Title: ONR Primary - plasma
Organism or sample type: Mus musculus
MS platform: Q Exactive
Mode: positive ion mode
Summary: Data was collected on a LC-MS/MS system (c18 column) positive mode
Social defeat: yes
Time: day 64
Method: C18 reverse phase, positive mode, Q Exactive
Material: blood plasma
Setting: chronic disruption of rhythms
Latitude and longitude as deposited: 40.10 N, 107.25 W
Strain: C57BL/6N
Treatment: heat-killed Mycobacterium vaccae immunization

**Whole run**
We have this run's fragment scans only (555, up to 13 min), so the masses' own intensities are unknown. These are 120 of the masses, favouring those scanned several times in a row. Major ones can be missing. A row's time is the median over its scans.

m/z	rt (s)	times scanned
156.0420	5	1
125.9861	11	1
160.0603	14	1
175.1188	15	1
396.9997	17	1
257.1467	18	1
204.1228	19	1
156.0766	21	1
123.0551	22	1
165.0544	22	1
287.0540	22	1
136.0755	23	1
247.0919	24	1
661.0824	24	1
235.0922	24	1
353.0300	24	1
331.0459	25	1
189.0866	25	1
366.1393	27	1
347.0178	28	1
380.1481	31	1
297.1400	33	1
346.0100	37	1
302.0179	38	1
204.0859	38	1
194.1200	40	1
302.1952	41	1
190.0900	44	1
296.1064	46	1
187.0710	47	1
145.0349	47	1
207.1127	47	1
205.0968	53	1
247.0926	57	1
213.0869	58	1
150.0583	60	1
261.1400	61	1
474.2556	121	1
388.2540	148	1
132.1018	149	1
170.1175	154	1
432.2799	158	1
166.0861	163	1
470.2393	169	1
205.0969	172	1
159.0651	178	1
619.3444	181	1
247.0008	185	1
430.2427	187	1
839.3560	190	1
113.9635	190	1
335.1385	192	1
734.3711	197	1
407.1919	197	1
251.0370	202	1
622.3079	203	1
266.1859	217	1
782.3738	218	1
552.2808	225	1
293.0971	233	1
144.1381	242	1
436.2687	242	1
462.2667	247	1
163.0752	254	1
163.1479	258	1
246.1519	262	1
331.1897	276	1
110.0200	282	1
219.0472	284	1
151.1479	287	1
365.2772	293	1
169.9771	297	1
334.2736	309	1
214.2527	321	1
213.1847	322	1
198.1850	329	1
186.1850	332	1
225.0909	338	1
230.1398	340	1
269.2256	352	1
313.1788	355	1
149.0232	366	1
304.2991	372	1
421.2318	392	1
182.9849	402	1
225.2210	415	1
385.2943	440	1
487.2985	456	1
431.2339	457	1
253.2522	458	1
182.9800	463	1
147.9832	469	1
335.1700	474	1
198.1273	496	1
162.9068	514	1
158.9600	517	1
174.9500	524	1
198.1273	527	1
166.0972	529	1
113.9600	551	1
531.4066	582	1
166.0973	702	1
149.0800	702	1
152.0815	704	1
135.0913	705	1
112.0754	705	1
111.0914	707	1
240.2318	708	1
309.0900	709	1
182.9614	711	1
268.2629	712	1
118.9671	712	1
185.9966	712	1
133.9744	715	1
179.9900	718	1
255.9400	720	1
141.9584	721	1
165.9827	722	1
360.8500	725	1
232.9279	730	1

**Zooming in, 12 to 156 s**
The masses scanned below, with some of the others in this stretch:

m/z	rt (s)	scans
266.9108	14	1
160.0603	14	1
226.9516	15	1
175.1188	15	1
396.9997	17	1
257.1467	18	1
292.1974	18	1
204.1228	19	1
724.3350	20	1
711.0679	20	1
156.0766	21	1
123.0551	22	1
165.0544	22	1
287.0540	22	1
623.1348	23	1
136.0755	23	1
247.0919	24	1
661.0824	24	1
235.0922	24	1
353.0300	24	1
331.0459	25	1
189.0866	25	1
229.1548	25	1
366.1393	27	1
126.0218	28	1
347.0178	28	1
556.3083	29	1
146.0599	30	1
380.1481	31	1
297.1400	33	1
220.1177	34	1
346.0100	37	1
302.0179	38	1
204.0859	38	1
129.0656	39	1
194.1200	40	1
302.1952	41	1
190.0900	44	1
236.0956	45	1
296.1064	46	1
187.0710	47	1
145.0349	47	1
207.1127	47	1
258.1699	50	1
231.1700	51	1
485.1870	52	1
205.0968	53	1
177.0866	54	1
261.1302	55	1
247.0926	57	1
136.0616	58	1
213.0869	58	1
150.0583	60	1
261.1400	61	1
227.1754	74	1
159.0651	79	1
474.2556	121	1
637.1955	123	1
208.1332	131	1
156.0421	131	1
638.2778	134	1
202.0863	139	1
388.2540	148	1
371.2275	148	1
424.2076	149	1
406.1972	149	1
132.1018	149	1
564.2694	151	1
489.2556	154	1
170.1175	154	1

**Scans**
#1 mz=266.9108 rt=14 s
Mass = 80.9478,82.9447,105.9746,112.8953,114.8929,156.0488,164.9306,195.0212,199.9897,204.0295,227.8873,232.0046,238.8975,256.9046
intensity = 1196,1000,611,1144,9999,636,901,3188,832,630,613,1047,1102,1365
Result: Reads as inorganic or metal-containing ion.

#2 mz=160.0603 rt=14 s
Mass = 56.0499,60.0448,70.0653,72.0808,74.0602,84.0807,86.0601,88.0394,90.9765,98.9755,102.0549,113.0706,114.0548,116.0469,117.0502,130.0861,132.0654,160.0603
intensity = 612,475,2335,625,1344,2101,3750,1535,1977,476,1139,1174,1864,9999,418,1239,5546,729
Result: The ion is C6H10NO4+. This scan alone may not settle the call.
Annotated peaks:
- 160.0603 = C6H10NO4+ (precursor)
- 132.0654 = C5H10NO3+ (CO lost)
- 114.0548 = C5H8NO2+ (CH2O2 lost)
- 102.0549 = C4H8NO2+ (C2H2O2 lost)
- 88.0394 = C3H6NO2+ (C3H4O2 lost)
- 86.0601 = C4H8NO+ (C2H2O3 lost)
- 74.0602 = C3H8NO+ (C3H2O3 lost)
- 72.0808 = C4H10N+ (C2O4 lost)
- 70.0653 = C4H8N+ (C2H2O4 lost)
- 60.0448 = C2H6NO+
- 56.0499 = C3H6N+

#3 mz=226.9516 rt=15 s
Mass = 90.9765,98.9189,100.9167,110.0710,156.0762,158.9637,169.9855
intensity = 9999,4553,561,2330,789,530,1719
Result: Reads as salt cluster ion.

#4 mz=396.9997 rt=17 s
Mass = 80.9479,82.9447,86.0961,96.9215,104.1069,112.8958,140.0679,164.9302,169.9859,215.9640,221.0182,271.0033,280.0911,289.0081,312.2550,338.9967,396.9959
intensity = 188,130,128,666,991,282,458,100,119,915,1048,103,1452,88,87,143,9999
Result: Fragments with one fitting formula: 104.1069 C5H14NO+, 86.0961 C5H12N+. No confident formula. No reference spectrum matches.

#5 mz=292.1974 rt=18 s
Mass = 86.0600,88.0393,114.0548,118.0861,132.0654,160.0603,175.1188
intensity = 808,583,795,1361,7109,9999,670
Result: Fragments with one fitting formula: 88.0393 C3H6NO2+, 86.0600 C4H8NO+. No confident formula. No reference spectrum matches.

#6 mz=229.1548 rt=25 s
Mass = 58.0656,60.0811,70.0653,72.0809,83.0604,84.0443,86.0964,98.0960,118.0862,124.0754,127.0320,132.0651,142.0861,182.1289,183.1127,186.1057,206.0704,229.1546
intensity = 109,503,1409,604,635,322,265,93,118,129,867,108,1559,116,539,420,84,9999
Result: The ion is C11H21N2O3+. This scan alone may not settle the call.
Annotated peaks:
- 229.1546 = C11H21N2O3+ (precursor)
- 183.1127 = C9H15N2O2+ (C2H6O lost)
- 142.0861 = C7H12NO2+ (C4H9NO lost)
- 132.0651 = C5H10NO3+ (C6H11N lost)
- 124.0754 = C7H10NO+
- 118.0862 = C5H12NO2+
- 98.0960 = C6H12N+
- 86.0964 = C5H12N+
- 84.0443 = C4H6NO+
- 83.0604 = C4H7N2+
- 72.0809 = C4H10N+
- 70.0653 = C4H8N+
- 60.0811 = C3H10N+
- 58.0656 = C3H8N+

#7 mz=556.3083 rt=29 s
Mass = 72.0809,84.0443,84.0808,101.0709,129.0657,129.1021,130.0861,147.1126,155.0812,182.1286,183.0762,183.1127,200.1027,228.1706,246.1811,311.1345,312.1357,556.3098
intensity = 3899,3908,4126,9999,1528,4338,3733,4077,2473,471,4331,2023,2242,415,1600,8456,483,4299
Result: Fragments with one fitting formula: 155.0812 C7H11N2O2+, 147.1126 C6H15N2O2+, 130.0861 C6H12NO2+, 129.1021 C6H13N2O+, 129.0657 C5H9N2O2+, 101.0709 C4H9N2O+, 84.0808 C5H10N+, 84.0443 C4H6NO+, 72.0809 C4H10N+. No confident formula. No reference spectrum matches.

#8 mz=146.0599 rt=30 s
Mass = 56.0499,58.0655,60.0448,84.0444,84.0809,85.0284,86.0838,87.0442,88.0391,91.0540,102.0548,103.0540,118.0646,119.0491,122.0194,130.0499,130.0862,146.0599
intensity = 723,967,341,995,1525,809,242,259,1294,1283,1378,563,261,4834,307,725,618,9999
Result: Ion formula probably C9H8NO+.

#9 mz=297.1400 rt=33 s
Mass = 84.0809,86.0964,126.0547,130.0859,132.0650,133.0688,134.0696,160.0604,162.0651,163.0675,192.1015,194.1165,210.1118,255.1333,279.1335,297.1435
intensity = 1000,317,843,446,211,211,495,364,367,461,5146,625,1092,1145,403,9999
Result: Fragments with one fitting formula: 160.0604 C6H10NO4+, 130.0859 C6H12NO2+, 126.0547 C6H8NO2+, 86.0964 C5H12N+, 84.0809 C5H10N+. No confident formula. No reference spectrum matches.

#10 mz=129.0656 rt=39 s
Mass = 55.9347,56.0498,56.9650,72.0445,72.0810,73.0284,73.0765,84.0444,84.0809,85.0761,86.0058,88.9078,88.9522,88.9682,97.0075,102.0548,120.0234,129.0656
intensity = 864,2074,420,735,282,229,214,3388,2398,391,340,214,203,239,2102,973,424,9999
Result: Ion formula probably C5H9N2O2+. This spectrum alone may not be enough to confirm it.
Annotated peaks:
- 129.0656 = C5H9N2O2+ (precursor)
- 102.0548 = C4H8NO2+ (HCN lost)
- 85.0761 = C4H9N2+ (CO2 lost)
- 84.0444 = C4H6NO+ (CH3NO lost)
- 73.0765 = C3H9N2+ (C2O2 lost)
- 73.0284 = C3H5O2+ (C2H4N2 lost)
- 72.0445 = C3H6NO+ (C2H3NO lost)
- 56.0498 = C3H6N+ (C2H3NO2 lost)

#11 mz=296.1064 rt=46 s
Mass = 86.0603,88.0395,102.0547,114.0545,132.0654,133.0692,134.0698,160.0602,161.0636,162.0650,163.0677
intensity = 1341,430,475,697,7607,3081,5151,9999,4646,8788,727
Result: Fragments with one fitting formula: 132.0654 C5H10NO3+, 114.0545 C5H8NO2+, 86.0603 C4H8NO+. No confident formula. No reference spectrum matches.

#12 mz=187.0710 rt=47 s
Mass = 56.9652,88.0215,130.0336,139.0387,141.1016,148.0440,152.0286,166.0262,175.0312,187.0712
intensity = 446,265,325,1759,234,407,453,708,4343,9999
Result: Fragments with one fitting formula: 139.0387 C7H7O3+. No confident formula. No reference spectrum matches.

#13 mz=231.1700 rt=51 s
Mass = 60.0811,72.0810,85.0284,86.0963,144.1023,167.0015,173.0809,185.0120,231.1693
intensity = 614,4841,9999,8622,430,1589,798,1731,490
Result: C11H23N2O3+; most likely C11H22N2O3 as [M+H]+. No structure assigned.
Annotated peaks:
- 231.1693 = C11H23N2O3+ (precursor)
- 144.1023 = C7H14NO2+ (C4H9NO lost)
- 86.0963 = C5H12N+
- 85.0284 = C4H5O2+
- 72.0810 = C4H10N+
- 60.0811 = C3H10N+
Possible structures for C11H22N2O3 [M+H]+ (probability):
- Valylleucine, CC(C)CC(NC(=O)C(N)C(C)C)C(=O)O (7%)
- ValylIsoleucine, CCC(C)C(NC(=O)C(N)C(C)C)C(=O)O (7%)
- something else (86%)

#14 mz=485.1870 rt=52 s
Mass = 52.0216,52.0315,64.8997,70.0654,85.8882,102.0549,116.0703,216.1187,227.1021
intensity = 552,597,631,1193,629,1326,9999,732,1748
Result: Ion formula probably C20H29N4O10+.
Annotated peaks:
- 227.1021 = C10H15N2O4+
- 116.0703 = C5H10NO2+
- 102.0549 = C4H8NO2+
- 70.0654 = C4H8N+

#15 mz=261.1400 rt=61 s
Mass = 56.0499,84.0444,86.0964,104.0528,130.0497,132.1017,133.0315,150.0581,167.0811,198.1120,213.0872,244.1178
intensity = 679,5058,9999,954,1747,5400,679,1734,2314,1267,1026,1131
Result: Fragments with one fitting formula: 132.1017 C6H14NO2+, 56.0499 C3H6N+. No confident formula. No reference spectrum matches.

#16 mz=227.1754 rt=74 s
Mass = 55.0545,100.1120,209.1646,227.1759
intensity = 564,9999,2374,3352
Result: C12H23N2O2+; most likely C12H22N2O2 as [M+H]+. No structure assigned.
Annotated peaks:
- 227.1759 = C12H23N2O2+ (precursor)
- 209.1646 = C12H21N2O+ (H2O lost)
- 100.1120 = C6H14N+
- 55.0545 = C4H7+

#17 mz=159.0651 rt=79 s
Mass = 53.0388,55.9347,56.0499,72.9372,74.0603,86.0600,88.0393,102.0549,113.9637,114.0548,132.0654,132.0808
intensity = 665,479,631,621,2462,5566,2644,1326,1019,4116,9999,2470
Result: Fragments with one fitting formula: 114.0548 C5H8NO2+, 102.0549 C4H8NO2+, 88.0393 C3H6NO2+, 86.0600 C4H8NO+, 56.0499 C3H6N+, 53.0388 C4H5+. No confident formula. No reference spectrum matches.

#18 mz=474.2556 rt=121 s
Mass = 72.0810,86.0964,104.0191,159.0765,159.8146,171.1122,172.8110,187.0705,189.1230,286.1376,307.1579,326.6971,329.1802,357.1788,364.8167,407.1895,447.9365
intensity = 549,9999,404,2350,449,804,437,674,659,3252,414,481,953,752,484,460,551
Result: Tentatively CC(C)CC(N)C(=O)NC(C)C(=O)NCC(=O)NC(CC(=O)O)C(=O)NC(C(=O)O)C(C)C or a related isomer (C20H35N5O8, [M+H]+). Class: Polypeptides.
Annotated peaks:
- 189.1230 = C8H17N2O3+
- 187.0705 = C7H11N2O4+
- 171.1122 = C8H15N2O2+
- 159.0765 = C6H11N2O3+
- 86.0964 = C5H12N+
- 72.0810 = C4H10N+

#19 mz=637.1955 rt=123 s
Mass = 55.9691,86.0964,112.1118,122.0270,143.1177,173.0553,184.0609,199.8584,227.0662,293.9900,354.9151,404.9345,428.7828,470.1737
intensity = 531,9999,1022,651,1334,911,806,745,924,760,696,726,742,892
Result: Fragments with one fitting formula: 173.0553 C6H9N2O4+, 143.1177 C7H15N2O+, 112.1118 C7H14N+, 86.0964 C5H12N+. No confident formula. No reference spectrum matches.

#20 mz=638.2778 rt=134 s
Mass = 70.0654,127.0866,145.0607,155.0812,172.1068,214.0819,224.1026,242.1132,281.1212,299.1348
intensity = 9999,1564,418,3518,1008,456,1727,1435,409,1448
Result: C27H40N7O11+; most likely C27H39N7O11 as [M+H]+. No structure assigned. Class: Polypeptides.
Annotated peaks:
- 299.1348 = C12H19N4O5+
- 242.1132 = C10H16N3O4+
- 224.1026 = C10H14N3O3+
- 214.0819 = C8H12N3O4+
- 155.0812 = C7H11N2O2+
- 145.0607 = C5H9N2O3+
- 127.0866 = C6H11N2O+
- 70.0654 = C4H8N+

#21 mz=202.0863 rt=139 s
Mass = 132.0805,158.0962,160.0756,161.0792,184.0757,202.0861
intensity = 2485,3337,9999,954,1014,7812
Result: The ion is C12H12NO2+.
Annotated peaks:
- 202.0861 = C12H12NO2+ (precursor)
- 184.0757 = C12H10NO+ (H2O lost)
- 160.0756 = C10H10NO+ (C2H2O lost)
- 158.0962 = C11H12N+ (CO2 lost)
- 132.0805 = C9H10N+ (C3H2O2 lost)

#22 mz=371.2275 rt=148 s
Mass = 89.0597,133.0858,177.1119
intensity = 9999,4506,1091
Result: [M+H]+ of C16H34O9: Octaethylene glycol, OCCOCCOCCOCCOCCOCCOCCOCCO.
Annotated peaks:
- 177.1119 = C8H17O4+ from *CCOCCOCCOCCO
- 133.0858 = C6H13O3+ from *CCOCCOCCO
- 89.0597 = C4H9O2+ from *CCOCCO
Possible structures for C16H34O9 [M+H]+ (probability):
- Octaethylene glycol, OCCOCCOCCOCCOCCOCCOCCOCCO (92%)
- something else (8%)

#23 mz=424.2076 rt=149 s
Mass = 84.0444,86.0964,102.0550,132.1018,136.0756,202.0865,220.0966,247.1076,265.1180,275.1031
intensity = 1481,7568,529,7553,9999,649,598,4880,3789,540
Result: Tentatively Glu-Leu-Tyr, CC(C)CC(NC(=O)C(N)CCC(=O)O)C(=O)NC(Cc1ccc(O)cc1)C(=O)O or a related isomer (C20H29N3O7, [M+H]+). Class: Polypeptides.
Annotated peaks:
- 275.1031 = C14H15N2O4+
- 265.1180 = C13H17N2O4+
- 247.1076 = C13H15N2O3+
- 220.0966 = C12H14NO3+
- 202.0865 = C12H12NO2+
- 136.0756 = C8H10NO+
- 132.1018 = C6H14NO2+
- 102.0550 = C4H8NO2+
- 86.0964 = C5H12N+
- 84.0444 = C4H6NO+

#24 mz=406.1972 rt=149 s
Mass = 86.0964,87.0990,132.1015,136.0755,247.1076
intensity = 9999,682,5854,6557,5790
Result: Elutes with scan 23, and the two masses fit one molecule, C20H29N3O7, as [M+H]+ there and [M+H-H2O]+ here. That would make the ion C20H28N3O6+.
Annotated peaks:
- 247.1076 = C13H15N2O3+
- 136.0755 = C8H10NO+
- 132.1015 = C6H14NO2+
- 86.0964 = C5H12N+

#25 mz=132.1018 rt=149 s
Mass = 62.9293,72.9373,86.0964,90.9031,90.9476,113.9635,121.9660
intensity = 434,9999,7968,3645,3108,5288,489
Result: C6H14NO2+; most likely C6H13NO2 as [M+H]+. No structure assigned. Much of the strong signal is not assigned to this ion.

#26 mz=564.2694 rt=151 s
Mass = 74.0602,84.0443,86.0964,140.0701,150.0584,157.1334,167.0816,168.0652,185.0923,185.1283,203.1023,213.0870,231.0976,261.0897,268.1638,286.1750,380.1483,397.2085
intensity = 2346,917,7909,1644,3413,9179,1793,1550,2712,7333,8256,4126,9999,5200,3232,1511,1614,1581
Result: C23H42N5O9S+; most likely C23H41N5O9S as [M+H]+. No structure assigned.
Annotated peaks:
- 397.2085 = C18H29N4O6+
- 380.1483 = C14H26N3O7S+
- 286.1750 = C13H24N3O4+
- 261.0897 = C10H17N2O4S+
- 231.0976 = C9H15N2O5+
- 213.0870 = C9H13N2O4+
- 203.1023 = C8H15N2O4+
- 185.1283 = C9H17N2O2+
- 185.0923 = C8H13N2O3+
- 168.0652 = C8H10NO3+
- 167.0816 = C8H11N2O2+
- 157.1334 = C8H17N2O+
- 150.0584 = C5H12NO2S+
- 140.0701 = C7H10NO2+
- 86.0964 = C5H12N+
- 84.0443 = C4H6NO+
- 74.0602 = C3H8NO+

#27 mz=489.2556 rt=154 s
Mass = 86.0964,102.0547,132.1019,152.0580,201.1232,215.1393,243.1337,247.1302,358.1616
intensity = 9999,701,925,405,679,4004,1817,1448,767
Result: C21H37N4O9+; most likely C21H36N4O9 as [M+H]+. No structure assigned. Class: Polypeptides.
Annotated peaks:
- 243.1337 = C11H19N2O4+
- 215.1393 = C10H19N2O3+
- 201.1232 = C9H17N2O3+
- 132.1019 = C6H14NO2+
- 102.0547 = C4H8NO2+
- 86.0964 = C5H12N+

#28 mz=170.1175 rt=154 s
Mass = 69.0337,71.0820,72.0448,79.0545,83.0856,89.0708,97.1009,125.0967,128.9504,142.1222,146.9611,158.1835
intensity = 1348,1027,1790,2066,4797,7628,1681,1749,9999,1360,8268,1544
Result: The ion is C9H16NO2+.

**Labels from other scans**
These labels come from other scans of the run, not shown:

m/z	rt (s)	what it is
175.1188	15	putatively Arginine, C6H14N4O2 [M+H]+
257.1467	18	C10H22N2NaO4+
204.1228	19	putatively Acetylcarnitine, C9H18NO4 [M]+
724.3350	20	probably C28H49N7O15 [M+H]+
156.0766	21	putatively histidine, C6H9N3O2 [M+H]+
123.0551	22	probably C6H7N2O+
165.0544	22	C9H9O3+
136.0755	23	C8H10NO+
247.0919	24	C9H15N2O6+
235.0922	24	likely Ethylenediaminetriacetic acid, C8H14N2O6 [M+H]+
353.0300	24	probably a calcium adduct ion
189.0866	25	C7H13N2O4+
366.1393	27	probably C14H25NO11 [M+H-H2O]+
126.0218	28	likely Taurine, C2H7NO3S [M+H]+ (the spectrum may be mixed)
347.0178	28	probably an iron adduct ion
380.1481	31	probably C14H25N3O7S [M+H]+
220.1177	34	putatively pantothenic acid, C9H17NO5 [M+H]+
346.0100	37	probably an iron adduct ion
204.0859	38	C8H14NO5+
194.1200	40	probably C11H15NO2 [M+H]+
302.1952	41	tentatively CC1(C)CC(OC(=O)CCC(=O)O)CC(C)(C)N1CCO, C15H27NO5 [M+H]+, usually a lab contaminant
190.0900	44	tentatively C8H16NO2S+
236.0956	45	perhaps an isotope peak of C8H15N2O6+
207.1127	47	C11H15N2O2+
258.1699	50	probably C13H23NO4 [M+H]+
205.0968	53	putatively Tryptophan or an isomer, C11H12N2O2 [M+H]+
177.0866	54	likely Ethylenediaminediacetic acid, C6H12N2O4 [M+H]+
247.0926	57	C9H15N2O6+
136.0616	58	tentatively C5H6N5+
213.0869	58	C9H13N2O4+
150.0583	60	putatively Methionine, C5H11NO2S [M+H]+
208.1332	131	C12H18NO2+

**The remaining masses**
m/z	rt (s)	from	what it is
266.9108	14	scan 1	probably an inorganic or metal-containing ion
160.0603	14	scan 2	probably C6H10NO4+
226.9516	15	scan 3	probably a salt cluster ion
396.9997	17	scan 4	unlabelled
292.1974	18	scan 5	unlabelled
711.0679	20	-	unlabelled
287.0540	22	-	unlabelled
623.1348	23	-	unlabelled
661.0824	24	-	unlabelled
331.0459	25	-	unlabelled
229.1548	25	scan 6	probably C11H21N2O3+
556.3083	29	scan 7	unlabelled
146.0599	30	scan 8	tentatively C9H8NO+
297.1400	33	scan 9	unlabelled
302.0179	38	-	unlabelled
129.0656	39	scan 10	tentatively C5H9N2O2+
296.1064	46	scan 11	unlabelled
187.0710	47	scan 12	unlabelled
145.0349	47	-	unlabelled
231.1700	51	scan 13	probably C11H22N2O3 [M+H]+
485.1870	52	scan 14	tentatively C20H29N4O10+
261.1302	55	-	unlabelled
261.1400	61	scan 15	unlabelled
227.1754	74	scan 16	probably C12H22N2O2 [M+H]+
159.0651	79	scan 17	unlabelled
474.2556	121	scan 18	tentatively CC(C)CC(N)C(=O)NC(C)C(=O)NCC(=O)NC(CC(=O)O)C(=O)NC(C(=O)O)C(C)C or an isomer, C20H35N5O8 [M+H]+
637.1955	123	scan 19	unlabelled
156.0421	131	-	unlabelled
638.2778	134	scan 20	probably C27H39N7O11 [M+H]+
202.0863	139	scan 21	C12H12NO2+
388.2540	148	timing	probably [M+NH4]+ of the molecule that gives 371.2275 (Octaethylene glycol), usually a lab contaminant
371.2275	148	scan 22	Octaethylene glycol, C16H34O9 [M+H]+, usually a lab contaminant
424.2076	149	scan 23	tentatively Glu-Leu-Tyr or an isomer, C20H29N3O7 [M+H]+
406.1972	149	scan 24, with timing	probably [M+H-H2O]+ of the molecule that gives 424.2076 (tentatively Glu-Leu-Tyr or an isomer)
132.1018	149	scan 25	probably C6H13NO2 [M+H]+ (the spectrum may be mixed)
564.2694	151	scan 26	probably C23H41N5O9S [M+H]+
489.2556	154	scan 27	probably C21H36N4O9 [M+H]+
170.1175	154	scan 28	probably C9H16NO2+

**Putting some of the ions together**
- At 148 s, 2 masses probably come from one molecule, Octaethylene glycol (C16H34O9), usually a lab contaminant: 371.2275 [M+H]+ and 388.2540 [M+NH4]+.
- At 149 s, 2 masses probably come from one molecule, tentatively Glu-Leu-Tyr or an isomer (C20H29N3O7): 424.2076 [M+H]+ and 406.1972 [M+H-H2O]+.